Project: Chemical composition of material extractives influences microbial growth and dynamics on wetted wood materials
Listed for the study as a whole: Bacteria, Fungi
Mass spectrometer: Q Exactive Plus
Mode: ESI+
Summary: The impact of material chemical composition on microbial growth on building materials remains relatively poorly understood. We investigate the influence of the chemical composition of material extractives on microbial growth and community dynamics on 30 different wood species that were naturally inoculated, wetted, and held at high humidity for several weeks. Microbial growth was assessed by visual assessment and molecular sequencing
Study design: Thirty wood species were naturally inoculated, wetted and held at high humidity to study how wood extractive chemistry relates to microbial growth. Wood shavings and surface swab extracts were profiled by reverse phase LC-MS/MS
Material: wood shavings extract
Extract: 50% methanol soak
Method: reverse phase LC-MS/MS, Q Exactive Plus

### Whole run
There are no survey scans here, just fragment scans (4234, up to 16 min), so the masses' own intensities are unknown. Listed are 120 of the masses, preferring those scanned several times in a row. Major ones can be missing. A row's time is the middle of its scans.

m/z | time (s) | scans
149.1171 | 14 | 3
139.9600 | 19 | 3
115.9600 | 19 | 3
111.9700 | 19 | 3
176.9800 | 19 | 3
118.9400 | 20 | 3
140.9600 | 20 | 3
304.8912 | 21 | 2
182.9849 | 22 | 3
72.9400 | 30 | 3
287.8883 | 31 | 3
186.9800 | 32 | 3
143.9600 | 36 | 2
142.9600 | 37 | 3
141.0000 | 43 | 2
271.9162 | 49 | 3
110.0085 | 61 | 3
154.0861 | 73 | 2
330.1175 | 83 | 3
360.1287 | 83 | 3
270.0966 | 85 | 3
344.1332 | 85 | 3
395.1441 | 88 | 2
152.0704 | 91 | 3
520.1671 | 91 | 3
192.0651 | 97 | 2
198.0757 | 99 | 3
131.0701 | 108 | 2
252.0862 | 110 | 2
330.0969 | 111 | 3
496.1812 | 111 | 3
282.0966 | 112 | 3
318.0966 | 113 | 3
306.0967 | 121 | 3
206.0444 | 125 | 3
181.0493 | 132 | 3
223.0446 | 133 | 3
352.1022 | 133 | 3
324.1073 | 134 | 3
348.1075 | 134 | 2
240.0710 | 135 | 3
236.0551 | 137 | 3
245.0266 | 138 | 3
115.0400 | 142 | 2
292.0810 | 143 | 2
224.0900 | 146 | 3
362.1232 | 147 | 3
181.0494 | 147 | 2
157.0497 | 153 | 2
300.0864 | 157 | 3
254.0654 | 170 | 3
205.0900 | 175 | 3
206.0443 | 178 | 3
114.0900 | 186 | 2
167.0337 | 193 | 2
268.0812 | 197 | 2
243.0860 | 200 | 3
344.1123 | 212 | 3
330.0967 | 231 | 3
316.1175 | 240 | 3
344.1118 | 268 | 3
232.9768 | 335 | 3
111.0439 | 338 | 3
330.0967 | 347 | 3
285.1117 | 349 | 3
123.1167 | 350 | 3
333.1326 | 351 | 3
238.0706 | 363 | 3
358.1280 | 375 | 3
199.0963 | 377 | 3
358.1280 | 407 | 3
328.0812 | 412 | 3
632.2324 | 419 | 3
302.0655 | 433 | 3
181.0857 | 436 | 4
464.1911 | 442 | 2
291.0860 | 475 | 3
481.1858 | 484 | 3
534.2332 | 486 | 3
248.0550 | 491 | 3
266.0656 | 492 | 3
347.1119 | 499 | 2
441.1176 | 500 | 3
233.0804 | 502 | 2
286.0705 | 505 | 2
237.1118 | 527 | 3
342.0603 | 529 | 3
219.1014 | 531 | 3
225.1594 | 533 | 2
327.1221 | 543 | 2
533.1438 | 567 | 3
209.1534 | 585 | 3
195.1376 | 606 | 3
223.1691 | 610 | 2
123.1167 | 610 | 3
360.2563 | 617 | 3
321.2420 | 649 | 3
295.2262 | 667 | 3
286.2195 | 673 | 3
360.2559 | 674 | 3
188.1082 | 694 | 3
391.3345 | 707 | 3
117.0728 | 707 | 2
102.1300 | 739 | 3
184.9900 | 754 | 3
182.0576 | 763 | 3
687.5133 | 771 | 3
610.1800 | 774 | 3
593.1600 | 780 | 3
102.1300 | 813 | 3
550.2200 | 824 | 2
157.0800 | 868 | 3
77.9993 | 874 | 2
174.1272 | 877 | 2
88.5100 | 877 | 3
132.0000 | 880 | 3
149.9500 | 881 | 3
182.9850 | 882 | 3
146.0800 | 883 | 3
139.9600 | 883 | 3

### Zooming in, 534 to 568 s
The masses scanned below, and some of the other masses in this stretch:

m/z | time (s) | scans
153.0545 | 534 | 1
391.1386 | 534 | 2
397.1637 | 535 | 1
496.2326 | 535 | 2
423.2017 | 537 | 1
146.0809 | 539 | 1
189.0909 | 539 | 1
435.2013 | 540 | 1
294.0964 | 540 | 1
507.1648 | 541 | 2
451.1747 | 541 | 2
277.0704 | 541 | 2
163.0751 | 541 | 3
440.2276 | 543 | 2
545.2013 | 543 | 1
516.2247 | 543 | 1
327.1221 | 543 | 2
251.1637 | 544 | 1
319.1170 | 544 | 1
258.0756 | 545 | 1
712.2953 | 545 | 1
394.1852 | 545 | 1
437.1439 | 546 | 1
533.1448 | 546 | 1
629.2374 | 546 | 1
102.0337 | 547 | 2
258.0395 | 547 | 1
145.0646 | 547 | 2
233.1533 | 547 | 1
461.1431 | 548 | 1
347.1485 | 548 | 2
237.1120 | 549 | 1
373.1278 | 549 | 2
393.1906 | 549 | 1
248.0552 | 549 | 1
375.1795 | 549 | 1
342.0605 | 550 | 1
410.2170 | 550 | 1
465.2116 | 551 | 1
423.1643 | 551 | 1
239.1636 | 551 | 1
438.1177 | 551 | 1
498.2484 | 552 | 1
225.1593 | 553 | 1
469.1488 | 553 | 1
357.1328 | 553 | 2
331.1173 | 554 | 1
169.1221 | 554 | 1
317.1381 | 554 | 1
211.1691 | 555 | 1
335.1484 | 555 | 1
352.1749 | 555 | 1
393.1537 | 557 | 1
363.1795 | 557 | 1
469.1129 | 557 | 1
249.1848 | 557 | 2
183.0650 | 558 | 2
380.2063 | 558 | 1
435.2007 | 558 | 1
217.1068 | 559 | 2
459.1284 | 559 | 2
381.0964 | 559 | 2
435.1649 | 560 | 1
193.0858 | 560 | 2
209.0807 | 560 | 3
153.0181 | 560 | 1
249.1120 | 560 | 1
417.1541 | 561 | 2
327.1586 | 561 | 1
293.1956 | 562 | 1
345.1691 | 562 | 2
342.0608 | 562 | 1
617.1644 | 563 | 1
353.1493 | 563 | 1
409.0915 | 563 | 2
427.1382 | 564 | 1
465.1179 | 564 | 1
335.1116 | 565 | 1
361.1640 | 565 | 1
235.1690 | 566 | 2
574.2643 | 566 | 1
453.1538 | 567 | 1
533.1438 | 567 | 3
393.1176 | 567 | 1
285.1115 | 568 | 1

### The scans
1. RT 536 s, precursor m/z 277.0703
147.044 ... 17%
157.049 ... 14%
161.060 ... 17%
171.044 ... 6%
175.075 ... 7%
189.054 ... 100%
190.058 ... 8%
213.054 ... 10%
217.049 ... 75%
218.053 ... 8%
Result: Ion formula C14H13O6+; adduct and structure open. (p = 1.00).
Peak assignments:
- 147.044 C9H7O2+
- 157.049 C7H9O4+
- 161.060 C10H9O2+
- 171.044 C11H7O2+
- 175.075 C11H11O2+
- 189.054 C11H9O3+
- 213.054 C13H9O3+
- 217.049 C12H9O4+

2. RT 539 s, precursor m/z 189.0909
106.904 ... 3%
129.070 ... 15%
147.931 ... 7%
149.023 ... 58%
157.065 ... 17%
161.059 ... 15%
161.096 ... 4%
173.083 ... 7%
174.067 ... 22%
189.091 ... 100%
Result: Ion formula C12H13O2+; adduct and structure open.

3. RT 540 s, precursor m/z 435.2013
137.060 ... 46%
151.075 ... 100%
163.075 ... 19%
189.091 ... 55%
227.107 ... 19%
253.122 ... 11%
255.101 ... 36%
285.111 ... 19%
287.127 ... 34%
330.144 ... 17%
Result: Best ion formula, uncertain: C23H31O8+. (p = 0.68).
Peak assignments:
- 137.060 C8H9O2+
- 151.075 C9H11O2+
- 163.075 C10H11O2+
- 189.091 C12H13O2+
- 227.107 C15H15O2+
- 253.122 C17H17O2+
- 255.101 C16H15O3+
- 285.111 C17H17O4+
- 287.127 C17H19O4+
- 330.144 C19H22O5+•

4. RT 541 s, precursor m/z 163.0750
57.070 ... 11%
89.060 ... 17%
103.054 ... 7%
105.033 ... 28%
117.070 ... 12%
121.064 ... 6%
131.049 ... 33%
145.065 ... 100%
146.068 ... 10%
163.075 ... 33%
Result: Ion formula C10H11O2+; adduct and structure open. (p = 1.00).
Peak assignments:
- 103.054 C8H7+
- 105.033 C7H5O+
- 117.070 C9H9+
- 121.064 C8H9O+
- 131.049 C9H7O+
- 145.065 C10H9O+
- 163.075 C10H11O2+ (precursor)

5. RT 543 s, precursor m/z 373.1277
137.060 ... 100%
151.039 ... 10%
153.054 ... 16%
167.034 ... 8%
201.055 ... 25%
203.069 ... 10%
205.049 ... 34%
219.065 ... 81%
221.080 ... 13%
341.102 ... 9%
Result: Ion formula C20H21O7+; adduct and structure open. (p = 0.95).
Peak assignments:
- 137.060 C8H9O2+
- 151.039 C8H7O3+
- 153.054 C8H9O3+
- 167.034 C8H7O4+
- 201.055 C12H9O3+
- 203.069 C12H11O3+
- 205.049 C11H9O4+
- 219.065 C12H11O4+
- 221.080 C12H13O4+
- 341.102 C19H17O6+

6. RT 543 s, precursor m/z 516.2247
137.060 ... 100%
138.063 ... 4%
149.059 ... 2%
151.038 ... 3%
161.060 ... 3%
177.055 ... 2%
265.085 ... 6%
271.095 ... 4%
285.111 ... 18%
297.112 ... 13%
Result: C27H34NO9+; most likely C27H30O9 as [M+NH4]+. No structure assigned. (p = 0.94).
Peak assignments:
- 137.060 C8H9O2+
- 265.085 C17H13O3+
- 285.111 C17H17O4+
- 297.112 C18H17O4+
Ranked candidates for C27H30O9 [M+NH4]+:
- COc1cc(C(CO)C(O)c2cc(OC)c3c(c2)C(CO)C(c2ccc(O)c(OC)c2)O3)ccc1O: 0.45
- none of these: 0.55

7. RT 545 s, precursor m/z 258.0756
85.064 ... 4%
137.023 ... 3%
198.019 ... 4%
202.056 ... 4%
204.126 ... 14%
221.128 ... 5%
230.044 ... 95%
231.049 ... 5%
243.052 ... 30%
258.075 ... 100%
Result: Best ion formula, uncertain: C14H12NO4+. (p = 0.69).
Peak assignments:
- 230.044 C12H8NO4+
- 243.052 C13H9NO4+•
- 258.075 C14H12NO4+ (precursor)

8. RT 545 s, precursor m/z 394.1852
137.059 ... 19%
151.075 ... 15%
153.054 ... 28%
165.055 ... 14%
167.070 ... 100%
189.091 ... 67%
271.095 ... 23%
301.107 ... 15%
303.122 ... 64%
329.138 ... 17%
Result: Best ion formula, uncertain: C20H28NO7+. (p = 0.89).
Peak assignments:
- 137.059 C8H9O2+
- 151.075 C9H11O2+
- 153.054 C8H9O3+
- 165.055 C9H9O3+
- 167.070 C9H11O3+
- 189.091 C12H13O2+
- 301.107 C17H17O5+
- 303.122 C17H19O5+
- 329.138 C19H21O5+

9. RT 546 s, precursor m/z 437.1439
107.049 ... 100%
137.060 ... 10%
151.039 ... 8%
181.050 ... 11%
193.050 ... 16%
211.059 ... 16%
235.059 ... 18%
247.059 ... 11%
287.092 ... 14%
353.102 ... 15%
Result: C21H25O10+; most likely C21H24O10 as [M+H]+. No structure assigned. (p = 0.92).
Peak assignments:
- 107.049 C7H7O+
- 137.060 C8H9O2+
- 151.039 C8H7O3+
- 181.050 C9H9O4+
- 193.050 C10H9O4+
- 211.059 C10H11O5+
- 235.059 C12H11O5+
- 247.059 C13H11O5+
- 287.092 C16H15O5+
- 353.102 C20H17O6+
Ranked candidates for C21H24O10 [M+H]+:
- Nothofagin, O=C(CCc1ccc(O)cc1)c1c(O)cc(O)c(C2OC(CO)C(O)C(O)C2O)c1O: 0.19
- none of these: 0.81

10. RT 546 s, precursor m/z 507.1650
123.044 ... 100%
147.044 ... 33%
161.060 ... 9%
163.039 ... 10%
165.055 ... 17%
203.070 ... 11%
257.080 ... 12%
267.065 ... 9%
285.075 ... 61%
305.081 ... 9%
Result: C28H27O9+; most likely C28H26O9 as [M+H]+. No structure assigned. (p = 0.94).
Peak assignments:
- 123.044 C7H7O2+
- 147.044 C9H7O2+
- 161.060 C10H9O2+
- 163.039 C9H7O3+
- 165.055 C9H9O3+
- 203.070 C12H11O3+
- 257.080 C15H13O4+
- 267.065 C16H11O4+
- 285.075 C16H13O5+
- 305.081 C19H13O4+

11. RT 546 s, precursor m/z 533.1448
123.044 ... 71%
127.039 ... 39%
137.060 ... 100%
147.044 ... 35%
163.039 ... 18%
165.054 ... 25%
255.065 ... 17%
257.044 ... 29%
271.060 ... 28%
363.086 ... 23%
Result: C29H25O10+; most likely C29H24O10 as [M+H]+. No structure assigned. (p = 0.96).
Peak assignments:
- 123.044 C7H7O2+
- 127.039 C6H7O3+
- 137.060 C8H9O2+
- 147.044 C9H7O2+
- 163.039 C9H7O3+
- 165.054 C9H9O3+
- 255.065 C15H11O4+
- 257.044 C14H9O5+
- 271.060 C15H11O5+
- 363.086 C21H15O6+

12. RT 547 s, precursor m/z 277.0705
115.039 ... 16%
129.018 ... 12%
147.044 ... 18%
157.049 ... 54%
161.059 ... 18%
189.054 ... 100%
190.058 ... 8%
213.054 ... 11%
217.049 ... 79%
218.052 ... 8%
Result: Ion formula C14H13O6+; adduct and structure open. (p = 1.00).
Peak assignments:
- 115.039 C5H7O3+
- 129.018 C5H5O4+
- 147.044 C9H7O2+
- 157.049 C7H9O4+
- 161.059 C10H9O2+
- 189.054 C11H9O3+
- 213.054 C13H9O3+
- 217.049 C12H9O4+

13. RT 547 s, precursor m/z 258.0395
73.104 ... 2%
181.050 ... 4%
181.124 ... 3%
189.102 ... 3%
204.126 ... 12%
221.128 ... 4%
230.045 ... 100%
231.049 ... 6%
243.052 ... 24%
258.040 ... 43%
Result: Formula candidates: C13H8NO5+, score 0.34. Losses from the precursor: CO to 230.045.

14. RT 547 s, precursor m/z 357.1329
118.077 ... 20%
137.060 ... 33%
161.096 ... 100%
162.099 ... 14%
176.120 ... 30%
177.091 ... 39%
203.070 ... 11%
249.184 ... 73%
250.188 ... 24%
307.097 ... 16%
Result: Ion formula C20H21O6+; adduct and structure open. (p = 0.94).
Peak assignments:
- 118.077 C9H10+•
- 137.060 C8H9O2+
- 161.096 C11H13O+
- 176.120 C12H16O+•
- 177.091 C11H13O2+
- 203.070 C12H11O3+
- 307.097 C19H15O4+
Ranked candidates:
- Pluviatilol, COc1cc(C2OCC3C(c4ccc5c(c4)OCO5)OCC23)ccc1O as [M+H]+: 0.08
- 6-hydroxypinoresinol, COc1cc(C2OCC3C2COC3(O)c2ccc(O)c(OC)c2)ccc1O as [M+H-H2O]+: 0.04
- Balanophonin, COc1cc(C2Oc3c(OC)cc(C=CC=O)cc3C2CO)ccc1O as [M+H]+: 0.04
- none of these: 0.84

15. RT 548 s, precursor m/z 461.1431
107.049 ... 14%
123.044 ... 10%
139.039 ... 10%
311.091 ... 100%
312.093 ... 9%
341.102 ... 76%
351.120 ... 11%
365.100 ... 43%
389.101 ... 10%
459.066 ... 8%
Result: C23H25O10+; most likely C23H24O10 as [M+H]+. No structure assigned. (p = 0.93).
Peak assignments:
- 107.049 C7H7O+
- 123.044 C7H7O2+
- 139.039 C7H7O3+
- 311.091 C18H15O5+
- 341.102 C19H17O6+
- 351.120 C21H19O5+
- 365.100 C21H17O6+
- 389.101 C23H17O6+

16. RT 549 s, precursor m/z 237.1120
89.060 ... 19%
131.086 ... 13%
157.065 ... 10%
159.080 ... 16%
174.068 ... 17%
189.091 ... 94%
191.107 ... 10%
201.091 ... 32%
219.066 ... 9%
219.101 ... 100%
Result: C13H17O4+; most likely C13H16O4 as [M+H]+. No structure assigned. (p = 0.99).
Peak assignments:
- 89.060 C4H9O2+
- 131.086 C10H11+
- 157.065 C11H9O+
- 159.080 C11H11O+
- 174.068 C11H10O2+•
- 189.091 C12H13O2+
- 191.107 C12H15O2+
- 201.091 C13H13O2+
- 219.101 C13H15O3+
Ranked candidates for C13H16O4 [M+H]+:
- COc1cc(C2OCC3COCC32)ccc1O: 0.34
- COc1cc(C23COCC2COC3)ccc1O: 0.14
- none of these: 0.52

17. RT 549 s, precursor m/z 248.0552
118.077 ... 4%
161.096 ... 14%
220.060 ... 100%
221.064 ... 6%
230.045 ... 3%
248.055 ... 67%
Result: C12H10NO5+; most likely C12H9NO5 as [M+H]+. No structure assigned. (p = 0.94).
Peak assignments:
- 220.060 C11H10NO4+
- 248.055 C12H10NO5+ (precursor)

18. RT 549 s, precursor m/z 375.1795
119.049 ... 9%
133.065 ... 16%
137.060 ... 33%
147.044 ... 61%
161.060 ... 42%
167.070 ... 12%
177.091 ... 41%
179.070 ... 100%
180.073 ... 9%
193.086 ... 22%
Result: Ion formula C21H27O6+; adduct and structure open. (p = 0.99).
Peak assignments:
- 119.049 C8H7O+
- 133.065 C9H9O+
- 137.060 C8H9O2+
- 147.044 C9H7O2+
- 161.060 C10H9O2+
- 167.070 C9H11O3+
- 177.091 C11H13O2+
- 179.070 C10H11O3+
- 193.086 C11H13O3+

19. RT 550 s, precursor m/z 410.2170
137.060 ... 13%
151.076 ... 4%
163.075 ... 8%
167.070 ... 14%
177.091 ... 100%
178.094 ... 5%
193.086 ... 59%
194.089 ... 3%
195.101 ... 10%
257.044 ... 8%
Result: C21H32NO7+; most likely C21H28O7 as [M+NH4]+. No structure assigned. (p = 0.97).
Peak assignments:
- 137.060 C8H9O2+
- 163.075 C10H11O2+
- 167.070 C9H11O3+
- 177.091 C11H13O2+
- 193.086 C11H13O3+
- 195.101 C11H15O3+

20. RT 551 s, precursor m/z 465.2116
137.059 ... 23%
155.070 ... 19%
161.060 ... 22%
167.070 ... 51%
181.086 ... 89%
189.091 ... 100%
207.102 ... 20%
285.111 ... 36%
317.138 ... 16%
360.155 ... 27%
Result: C24H33O9+; most likely C24H32O9 as [M+H]+. No structure assigned. (p = 0.93).
Peak assignments:
- 137.059 C8H9O2+
- 155.070 C8H11O3+
- 161.060 C10H9O2+
- 167.070 C9H11O3+
- 181.086 C10H13O3+
- 189.091 C12H13O2+
- 207.102 C12H15O3+
- 285.111 C17H17O4+
- 317.138 C18H21O5+
- 360.155 C20H24O6+•

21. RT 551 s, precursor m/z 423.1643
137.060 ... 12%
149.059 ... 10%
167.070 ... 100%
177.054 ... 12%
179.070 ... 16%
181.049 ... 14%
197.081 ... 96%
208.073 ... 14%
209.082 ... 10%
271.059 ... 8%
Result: C21H27O9+; most likely C21H26O9 as [M+H]+. No structure assigned. (p = 0.96).
Peak assignments:
- 137.060 C8H9O2+
- 149.059 C9H9O2+
- 167.070 C9H11O3+
- 177.054 C10H9O3+
- 179.070 C10H11O3+
- 181.049 C9H9O4+
- 197.081 C10H13O4+
- 208.073 C11H12O4+•
- 209.082 C11H13O4+
Ranked candidates for C21H26O9 [M+H]+:
- COc1cc(C(=O)C(CO)Oc2c(OC)cc(C(C)O)cc2OC)cc(OC)c1O (in silico): 0.09
- COc1cc(C(CO)C(=O)C(CO)c2cc(OC)c(O)c(OC)c2)cc(OC)c1O: 0.05
- COc1cc(C(O)C(CO)Oc2c(OC)cc(C(=O)CCO)cc2OC)ccc1O: 0.04
- none of these: 0.82

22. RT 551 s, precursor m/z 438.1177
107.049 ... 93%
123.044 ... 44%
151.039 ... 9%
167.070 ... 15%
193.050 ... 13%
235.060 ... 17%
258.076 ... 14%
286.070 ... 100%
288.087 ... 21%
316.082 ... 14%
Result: Formula candidates: C23H20NO8+, score 0.70; C15H24N3O10S+, score 0.23. Under C23H20NO8+: fragment formulas: 316.082 C16H14NO6+, 288.087 C15H14NO5+, 286.070 C15H12NO5+, 258.076 C14H12NO4+, 235.060 C12H11O5+, 193.050 C10H9O4+, 167.070 C9H11O3+, 151.039 C8H7O3+, 123.044 C7H7O2+, 107.049 C7H7O+.

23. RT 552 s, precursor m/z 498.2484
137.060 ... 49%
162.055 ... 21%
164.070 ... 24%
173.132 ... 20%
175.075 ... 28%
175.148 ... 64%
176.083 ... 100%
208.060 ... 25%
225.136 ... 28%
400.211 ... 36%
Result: Best ion formula, uncertain: C28H36NO7+. (p = 0.65).
Peak assignments:
- 137.060 C8H9O2+
- 162.055 C9H8NO2+
- 164.070 C9H10NO2+
- 173.132 C13H17+
- 175.075 C11H11O2+
- 175.148 C13H19+
- 176.083 C11H12O2+•
- 208.060 C10H10NO4+
- 225.136 C12H19NO3+•
- 400.211 C23H30NO5+

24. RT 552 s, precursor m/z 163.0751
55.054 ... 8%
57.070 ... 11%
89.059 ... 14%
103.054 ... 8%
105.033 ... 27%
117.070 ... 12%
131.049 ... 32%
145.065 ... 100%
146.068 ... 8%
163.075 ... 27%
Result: Ion formula C10H11O2+; adduct and structure open. (p = 1.00).
Peak assignments:
- 55.054 C4H7+
- 103.054 C8H7+
- 105.033 C7H5O+
- 117.070 C9H9+
- 131.049 C9H7O+
- 145.065 C10H9O+
- 163.075 C10H11O2+ (precursor)

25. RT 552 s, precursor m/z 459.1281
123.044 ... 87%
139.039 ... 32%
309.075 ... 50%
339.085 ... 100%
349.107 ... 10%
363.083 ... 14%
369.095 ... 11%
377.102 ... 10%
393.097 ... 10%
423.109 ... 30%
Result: C23H23O10+; most likely C23H22O10 as [M+H]+. No structure assigned. (p = 0.72).
Peak assignments:
- 123.044 C7H7O2+
- 139.039 C7H7O3+
- 309.075 C18H13O5+
- 339.085 C19H15O6+
- 349.107 C21H17O5+
- 369.095 C20H17O7+
- 377.102 C22H17O6+
- 393.097 C22H17O7+
- 423.109 C23H19O8+

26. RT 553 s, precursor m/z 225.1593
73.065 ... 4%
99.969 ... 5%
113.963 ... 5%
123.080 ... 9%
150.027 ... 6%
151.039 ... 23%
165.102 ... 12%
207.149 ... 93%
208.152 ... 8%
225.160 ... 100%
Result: C12H21N2O2+; most likely C12H20N2O2 as [M+H]+. No structure assigned. (p = 0.97).
Peak assignments:
- 73.065 C4H9O+
- 123.080 C8H11O+
- 165.102 C9H13N2O+
- 207.149 C12H19N2O+
- 225.160 C12H21N2O2+ (precursor)

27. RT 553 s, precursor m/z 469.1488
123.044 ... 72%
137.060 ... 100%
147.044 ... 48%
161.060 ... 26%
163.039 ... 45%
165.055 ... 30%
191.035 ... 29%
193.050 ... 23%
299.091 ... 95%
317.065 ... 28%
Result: C25H25O9+; most likely C25H24O9 as [M+H]+. No structure assigned. (p = 0.96).
Peak assignments:
- 123.044 C7H7O2+
- 137.060 C8H9O2+
- 147.044 C9H7O2+
- 161.060 C10H9O2+
- 163.039 C9H7O3+
- 165.055 C9H9O3+
- 191.035 C10H7O4+
- 193.050 C10H9O4+
- 299.091 C17H15O5+
- 317.065 C16H13O7+

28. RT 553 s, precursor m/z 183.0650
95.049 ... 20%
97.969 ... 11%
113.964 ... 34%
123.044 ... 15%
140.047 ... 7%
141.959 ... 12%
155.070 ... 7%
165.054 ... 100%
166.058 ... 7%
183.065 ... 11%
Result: C9H11O4+; most likely C9H10O4 as [M+H]+. No structure assigned. (p = 0.99).
Peak assignments:
- 95.049 C6H7O+
- 123.044 C7H7O2+
- 155.070 C8H11O3+
- 165.054 C9H9O3+
- 183.065 C9H11O4+ (precursor)

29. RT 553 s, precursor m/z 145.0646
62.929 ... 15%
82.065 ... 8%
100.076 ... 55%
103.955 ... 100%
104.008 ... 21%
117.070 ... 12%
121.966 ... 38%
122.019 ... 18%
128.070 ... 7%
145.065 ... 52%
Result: Ion formula C10H9O+; adduct and structure open. This ion alone may not settle the call. Some main peaks are unassigned, so the spectrum may be mixed.

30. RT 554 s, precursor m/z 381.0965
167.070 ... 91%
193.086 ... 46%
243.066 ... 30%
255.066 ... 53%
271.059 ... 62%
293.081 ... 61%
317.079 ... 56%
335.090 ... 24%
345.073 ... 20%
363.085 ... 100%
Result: Ion formula C21H17O7+; adduct and structure open. (p = 1.00).
Peak assignments:
- 167.070 C9H11O3+
- 243.066 C14H11O4+
- 255.066 C15H11O4+
- 271.059 C15H11O5+
- 293.081 C18H13O4+
- 317.079 C20H13O4+
- 335.090 C20H15O5+
- 363.085 C21H15O6+

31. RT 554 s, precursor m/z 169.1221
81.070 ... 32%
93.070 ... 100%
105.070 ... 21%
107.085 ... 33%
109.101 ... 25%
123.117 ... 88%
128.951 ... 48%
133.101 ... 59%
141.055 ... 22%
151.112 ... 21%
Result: C10H17O2+; most likely C10H16O2 as [M+H]+. No structure assigned. (p = 0.94).
Peak assignments:
- 81.070 C6H9+
- 93.070 C7H9+
- 105.070 C8H9+
- 107.085 C8H11+
- 109.101 C8H13+
- 123.117 C9H15+
- 133.101 C10H13+
- 151.112 C10H15O+

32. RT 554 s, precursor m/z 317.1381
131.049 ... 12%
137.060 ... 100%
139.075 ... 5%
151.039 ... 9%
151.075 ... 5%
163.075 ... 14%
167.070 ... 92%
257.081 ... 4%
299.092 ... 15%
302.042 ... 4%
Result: C18H21O5+; most likely C18H20O5 as [M+H]+. No structure assigned. (p = 0.95).
Peak assignments:
- 131.049 C9H7O+
- 137.060 C8H9O2+
- 139.075 C8H11O2+
- 151.039 C8H7O3+
- 151.075 C9H11O2+
- 163.075 C10H11O2+
- 167.070 C9H11O3+
- 257.081 C15H13O4+

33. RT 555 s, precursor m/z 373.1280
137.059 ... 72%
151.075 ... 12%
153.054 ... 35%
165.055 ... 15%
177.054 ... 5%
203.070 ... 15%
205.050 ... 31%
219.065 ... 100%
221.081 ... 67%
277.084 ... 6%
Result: C20H21O7+; most likely C20H20O7 as [M+H]+. No structure assigned. (p = 0.85).
Peak assignments:
- 137.059 C8H9O2+
- 151.075 C9H11O2+
- 153.054 C8H9O3+
- 165.055 C9H9O3+
- 177.054 C10H9O3+
- 203.070 C12H11O3+
- 205.050 C11H9O4+
- 219.065 C12H11O4+
- 221.081 C12H13O4+
- 277.084 C18H13O3+

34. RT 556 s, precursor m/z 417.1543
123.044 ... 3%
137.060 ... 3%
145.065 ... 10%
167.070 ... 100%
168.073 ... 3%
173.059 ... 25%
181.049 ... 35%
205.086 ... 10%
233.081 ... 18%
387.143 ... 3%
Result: Ion formula C22H25O8+; adduct and structure open. (p = 0.99). Likely class: Furanoid lignans.
Peak assignments:
- 145.065 C10H9O+
- 167.070 C9H11O3+
- 173.059 C11H9O2+
- 181.049 C9H9O4+
- 205.086 C12H13O3+
- 233.081 C13H13O4+
Ranked candidates for C22H26O9 [M+H-H2O]+:
- Ciwujiatone, COc1cc(C(=O)C2COC(c3cc(OC)c(O)c(OC)c3)C2CO)cc(OC)c1O: 0.34
- none of these: 0.66

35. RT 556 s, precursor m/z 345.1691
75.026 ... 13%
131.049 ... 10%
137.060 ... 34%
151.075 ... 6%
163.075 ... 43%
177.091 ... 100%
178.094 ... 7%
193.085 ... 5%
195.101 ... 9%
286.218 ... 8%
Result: C20H25O5+; most likely C20H24O5 as [M+H]+. No structure assigned. (p = 0.92).
Peak assignments:
- 131.049 C9H7O+
- 137.060 C8H9O2+
- 151.075 C9H11O2+
- 163.075 C10H11O2+
- 177.091 C11H13O2+
- 193.085 C11H13O3+
- 195.101 C11H15O3+

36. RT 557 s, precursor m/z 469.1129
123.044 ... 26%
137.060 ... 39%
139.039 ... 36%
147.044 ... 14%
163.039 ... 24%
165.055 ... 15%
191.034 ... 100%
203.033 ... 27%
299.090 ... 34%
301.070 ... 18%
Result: Tentatively O=C1CC(c2ccc(O)c(O)c2)c2c(O)cc3c(c2O1)CC(O)C(c1cc(O)c(O)c(O)c1)O3 or a related isomer (C24H20O10, [M+H]+). (p = 0.51).
Peak assignments:
- 123.044 C7H7O2+
- 137.060 C8H9O2+
- 139.039 C7H7O3+
- 147.044 C9H7O2+
- 163.039 C9H7O3+
- 165.055 C9H9O3+
- 191.034 C10H7O4+
- 203.033 C11H7O4+
- 299.090 C17H15O5+
- 301.070 C16H13O6+

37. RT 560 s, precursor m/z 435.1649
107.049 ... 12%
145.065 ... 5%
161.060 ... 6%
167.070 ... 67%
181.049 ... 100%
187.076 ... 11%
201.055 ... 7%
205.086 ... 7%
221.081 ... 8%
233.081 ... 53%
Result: Tentatively Ciwujiatone, COc1cc(C(=O)C2COC(c3cc(OC)c(O)c(OC)c3)C2CO)cc(OC)c1O or a related isomer (C22H26O9, [M+H]+). (p = 0.52).
Peak assignments:
- 107.049 C7H7O+
- 145.065 C10H9O+
- 161.060 C10H9O2+
- 167.070 C9H11O3+
- 181.049 C9H9O4+
- 187.076 C12H11O2+
- 201.055 C12H9O3+
- 205.086 C12H13O3+
- 221.081 C12H13O4+
- 233.081 C13H13O4+
Ranked candidates for C22H26O9 [M+H]+:
- Ciwujiatone, COc1cc(C(=O)C2COC(c3cc(OC)c(O)c(OC)c3)C2CO)cc(OC)c1O: 0.45
- COc1cc(C2OCC3C2COC3(O)c2cc(OC)c(O)c(OC)c2)cc(OC)c1O (in silico): 0.03
- none of these: 0.52

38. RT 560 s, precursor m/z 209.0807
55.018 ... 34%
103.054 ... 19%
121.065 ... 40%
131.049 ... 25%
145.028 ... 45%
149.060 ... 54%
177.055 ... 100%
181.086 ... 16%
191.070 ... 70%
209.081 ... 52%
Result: [M+H]+ of Sinapaldehyde (C11H12O4); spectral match. COc1cc(C=CC=O)cc(OC)c1O.
Peak assignments:
- 55.018 C3H3O+
- 103.054 C8H7+
- 121.065 C8H9O+
- 131.049 C9H7O+
- 145.028 C9H5O2+
- 149.060 C9H9O2+
- 177.055 C10H9O3+ feruloyl acylium
- 191.070 C11H11O3+
- 209.081 C11H13O4+ (precursor)

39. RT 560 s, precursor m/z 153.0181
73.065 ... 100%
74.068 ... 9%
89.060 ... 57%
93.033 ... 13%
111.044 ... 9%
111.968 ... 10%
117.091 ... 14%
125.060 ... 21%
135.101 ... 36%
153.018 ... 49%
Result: Best ion formula, uncertain: C7H5O4+. Some main peaks are unassigned, so the spectrum may be mixed.

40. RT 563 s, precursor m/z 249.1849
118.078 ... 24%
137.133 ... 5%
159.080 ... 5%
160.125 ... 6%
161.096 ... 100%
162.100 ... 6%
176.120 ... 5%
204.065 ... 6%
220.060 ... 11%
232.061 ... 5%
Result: Ion formula C16H25O2+; adduct and structure open. May be an in-source fragment. (p = 0.98).
Peak assignments:
- 118.078 C9H10+•
- 137.133 C10H17+
- 161.096 C11H13O+

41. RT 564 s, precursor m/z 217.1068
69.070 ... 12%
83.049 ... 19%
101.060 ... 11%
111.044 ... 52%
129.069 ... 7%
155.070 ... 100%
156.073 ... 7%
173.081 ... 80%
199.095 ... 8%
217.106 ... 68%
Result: Ion formula C10H17O5+; adduct and structure open. (p = 0.99).
Peak assignments:
- 69.070 C5H9+
- 83.049 C5H7O+
- 101.060 C5H9O2+
- 111.044 C6H7O2+
- 155.070 C8H11O3+
- 173.081 C8H13O4+
- 199.095 C10H15O4+
- 217.106 C10H17O5+ (precursor)

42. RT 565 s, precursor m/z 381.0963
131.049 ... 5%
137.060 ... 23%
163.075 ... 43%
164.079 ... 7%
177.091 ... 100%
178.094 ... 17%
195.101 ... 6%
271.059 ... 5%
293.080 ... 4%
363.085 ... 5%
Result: Best ion formula, uncertain: C21H17O7+.

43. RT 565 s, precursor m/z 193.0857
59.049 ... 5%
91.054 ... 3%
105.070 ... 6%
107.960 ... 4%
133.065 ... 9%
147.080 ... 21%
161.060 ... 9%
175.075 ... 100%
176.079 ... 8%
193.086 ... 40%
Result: C11H13O3+; most likely C11H12O3 as [M+H]+. No structure assigned. (p = 0.96).
Peak assignments:
- 59.049 C3H7O+
- 105.070 C8H9+
- 133.065 C9H9O+
- 147.080 C10H11O+
- 161.060 C10H9O2+
- 175.075 C11H11O2+
- 193.086 C11H13O3+ (precursor)

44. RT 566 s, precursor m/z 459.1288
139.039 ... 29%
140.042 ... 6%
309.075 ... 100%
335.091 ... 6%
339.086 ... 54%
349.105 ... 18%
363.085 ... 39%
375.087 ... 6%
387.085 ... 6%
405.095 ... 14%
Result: Best ion formula, uncertain: C23H23O10+. (p = 0.50).
Peak assignments:
- 139.039 C7H7O3+
- 309.075 C18H13O5+
- 335.091 C20H15O5+
- 339.086 C19H15O6+
- 349.105 C21H17O5+
- 363.085 C21H15O6+
- 375.087 C22H15O6+
- 387.085 C23H15O6+
- 405.095 C23H17O7+

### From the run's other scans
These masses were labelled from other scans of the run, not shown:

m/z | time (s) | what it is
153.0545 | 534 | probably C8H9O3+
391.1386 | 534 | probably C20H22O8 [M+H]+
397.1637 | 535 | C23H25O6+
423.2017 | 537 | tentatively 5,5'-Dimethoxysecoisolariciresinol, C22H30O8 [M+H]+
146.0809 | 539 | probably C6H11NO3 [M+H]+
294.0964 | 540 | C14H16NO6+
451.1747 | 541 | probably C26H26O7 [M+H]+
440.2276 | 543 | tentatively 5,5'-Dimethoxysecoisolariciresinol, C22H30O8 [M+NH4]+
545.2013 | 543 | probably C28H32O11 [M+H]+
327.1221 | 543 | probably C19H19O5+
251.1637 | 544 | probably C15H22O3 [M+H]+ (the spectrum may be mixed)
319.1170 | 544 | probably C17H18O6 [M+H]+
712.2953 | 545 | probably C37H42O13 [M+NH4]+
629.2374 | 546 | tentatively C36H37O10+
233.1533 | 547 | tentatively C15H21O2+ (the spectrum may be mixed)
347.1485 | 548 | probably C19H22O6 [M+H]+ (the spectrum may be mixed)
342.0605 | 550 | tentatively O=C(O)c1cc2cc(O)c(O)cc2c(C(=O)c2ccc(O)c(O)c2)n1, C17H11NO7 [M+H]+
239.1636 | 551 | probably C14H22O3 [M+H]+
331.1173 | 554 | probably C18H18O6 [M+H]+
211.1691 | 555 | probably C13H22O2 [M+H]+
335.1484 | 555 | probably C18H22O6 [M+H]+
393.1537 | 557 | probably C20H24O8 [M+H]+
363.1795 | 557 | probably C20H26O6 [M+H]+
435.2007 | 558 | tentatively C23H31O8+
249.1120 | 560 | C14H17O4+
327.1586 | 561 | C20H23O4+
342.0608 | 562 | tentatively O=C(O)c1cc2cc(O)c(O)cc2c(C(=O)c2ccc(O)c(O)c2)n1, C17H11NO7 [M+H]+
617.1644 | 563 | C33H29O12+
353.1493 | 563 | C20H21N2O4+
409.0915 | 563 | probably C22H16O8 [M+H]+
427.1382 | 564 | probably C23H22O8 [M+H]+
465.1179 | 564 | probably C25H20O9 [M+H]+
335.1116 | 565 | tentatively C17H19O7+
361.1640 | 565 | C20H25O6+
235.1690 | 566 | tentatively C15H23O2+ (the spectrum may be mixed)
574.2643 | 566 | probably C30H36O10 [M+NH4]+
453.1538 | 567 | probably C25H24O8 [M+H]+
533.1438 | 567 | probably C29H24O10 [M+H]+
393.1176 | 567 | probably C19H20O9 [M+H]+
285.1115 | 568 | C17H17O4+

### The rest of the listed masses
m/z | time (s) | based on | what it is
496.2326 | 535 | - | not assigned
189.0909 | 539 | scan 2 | probably C12H13O2+
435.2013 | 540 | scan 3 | tentatively C23H31O8+
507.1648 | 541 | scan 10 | probably C28H26O9 [M+H]+
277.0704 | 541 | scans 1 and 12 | C14H13O6+
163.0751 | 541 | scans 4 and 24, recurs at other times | C10H11O2+ (perhaps background, or a peak's tail)
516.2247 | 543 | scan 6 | probably C27H30O9 [M+NH4]+
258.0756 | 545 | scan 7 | tentatively C14H12NO4+
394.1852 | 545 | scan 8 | tentatively C20H28NO7+
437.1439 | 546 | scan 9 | probably C21H24O10 [M+H]+
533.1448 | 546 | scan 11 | probably C29H24O10 [M+H]+
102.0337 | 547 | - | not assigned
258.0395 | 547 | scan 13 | not assigned
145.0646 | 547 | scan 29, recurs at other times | probably C10H9O+ (the spectrum may be mixed) (perhaps background, or a peak's tail)
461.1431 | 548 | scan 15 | probably C23H24O10 [M+H]+
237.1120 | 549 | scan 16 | probably C13H16O4 [M+H]+
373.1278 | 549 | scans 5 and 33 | probably C20H20O7 [M+H]+
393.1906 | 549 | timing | probably [M+H]+ of the molecule that gives 410.2170 (C21H28O7)
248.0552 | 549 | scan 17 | probably C12H9NO5 [M+H]+
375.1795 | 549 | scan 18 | C21H27O6+
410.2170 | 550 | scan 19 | probably C21H28O7 [M+NH4]+
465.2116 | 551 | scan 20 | probably C24H32O9 [M+H]+
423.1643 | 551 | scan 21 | probably C21H26O9 [M+H]+
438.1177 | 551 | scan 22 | not assigned
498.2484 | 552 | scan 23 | tentatively C28H36NO7+
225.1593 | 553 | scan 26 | probably C12H20N2O2 [M+H]+
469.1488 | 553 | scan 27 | probably C25H24O9 [M+H]+
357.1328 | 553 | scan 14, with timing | C20H21O6+, though it may just be [M+Na]+ of the molecule that gives 335.1484 (C18H22O6)
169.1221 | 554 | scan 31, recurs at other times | probably C10H16O2 [M+H]+ (perhaps background, or a peak's tail)
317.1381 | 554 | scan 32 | probably C18H20O5 [M+H]+
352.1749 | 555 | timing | probably [M+NH4]+ of the molecule that gives 335.1484 (C18H22O6)
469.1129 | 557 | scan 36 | tentatively O=C1CC(c2ccc(O)c(O)c2)c2c(O)cc3c(c2O1)CC(O)C(c1cc(O)c(O)c(O)c1)O3 or an isomer, C24H20O10 [M+H]+
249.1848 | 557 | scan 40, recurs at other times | C16H25O2+ (perhaps background, or a peak's tail)
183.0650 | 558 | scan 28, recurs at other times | probably C9H10O4 [M+H]+ (perhaps background, or a peak's tail)
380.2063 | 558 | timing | probably [M+NH4]+ of the molecule that gives 363.1795 (C20H26O6)
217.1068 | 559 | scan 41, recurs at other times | C10H17O5+ (perhaps background, or a peak's tail)
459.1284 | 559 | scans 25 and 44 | probably C23H22O10 [M+H]+
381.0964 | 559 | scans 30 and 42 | C21H17O7+
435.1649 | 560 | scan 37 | tentatively Ciwujiatone or an isomer, C22H26O9 [M+H]+
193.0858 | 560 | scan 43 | probably C11H12O3 [M+H]+
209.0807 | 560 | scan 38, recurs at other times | putatively Sinapaldehyde, C11H12O4 [M+H]+ (perhaps background, or a peak's tail)
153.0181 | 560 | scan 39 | tentatively C7H5O4+ (the spectrum may be mixed)
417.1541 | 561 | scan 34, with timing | probably [M+H-H2O]+ of the molecule that gives 435.1649 (tentatively Ciwujiatone or an isomer)
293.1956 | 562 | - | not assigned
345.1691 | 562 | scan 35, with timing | probably [M+H-H2O]+ of the molecule that gives 363.1795 (C20H26O6)

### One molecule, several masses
- At 550 s, 2 masses probably come from one molecule, C21H28O7: 410.2170 [M+NH4]+ and 393.1906 [M+H]+.
- At 555 s, 2 masses probably come from one molecule, C18H22O6: 335.1484 [M+H]+ and 352.1749 [M+NH4]+.
- At 557 s, 3 masses probably come from one molecule, C20H26O6: 363.1795 [M+H]+, 380.2063 [M+NH4]+ and 345.1691 [M+H-H2O]+.
- At 560 s, 2 masses probably come from one molecule, tentatively Ciwujiatone or an isomer (C22H26O9): 435.1649 [M+H]+ and 417.1541 [M+H-H2O]+.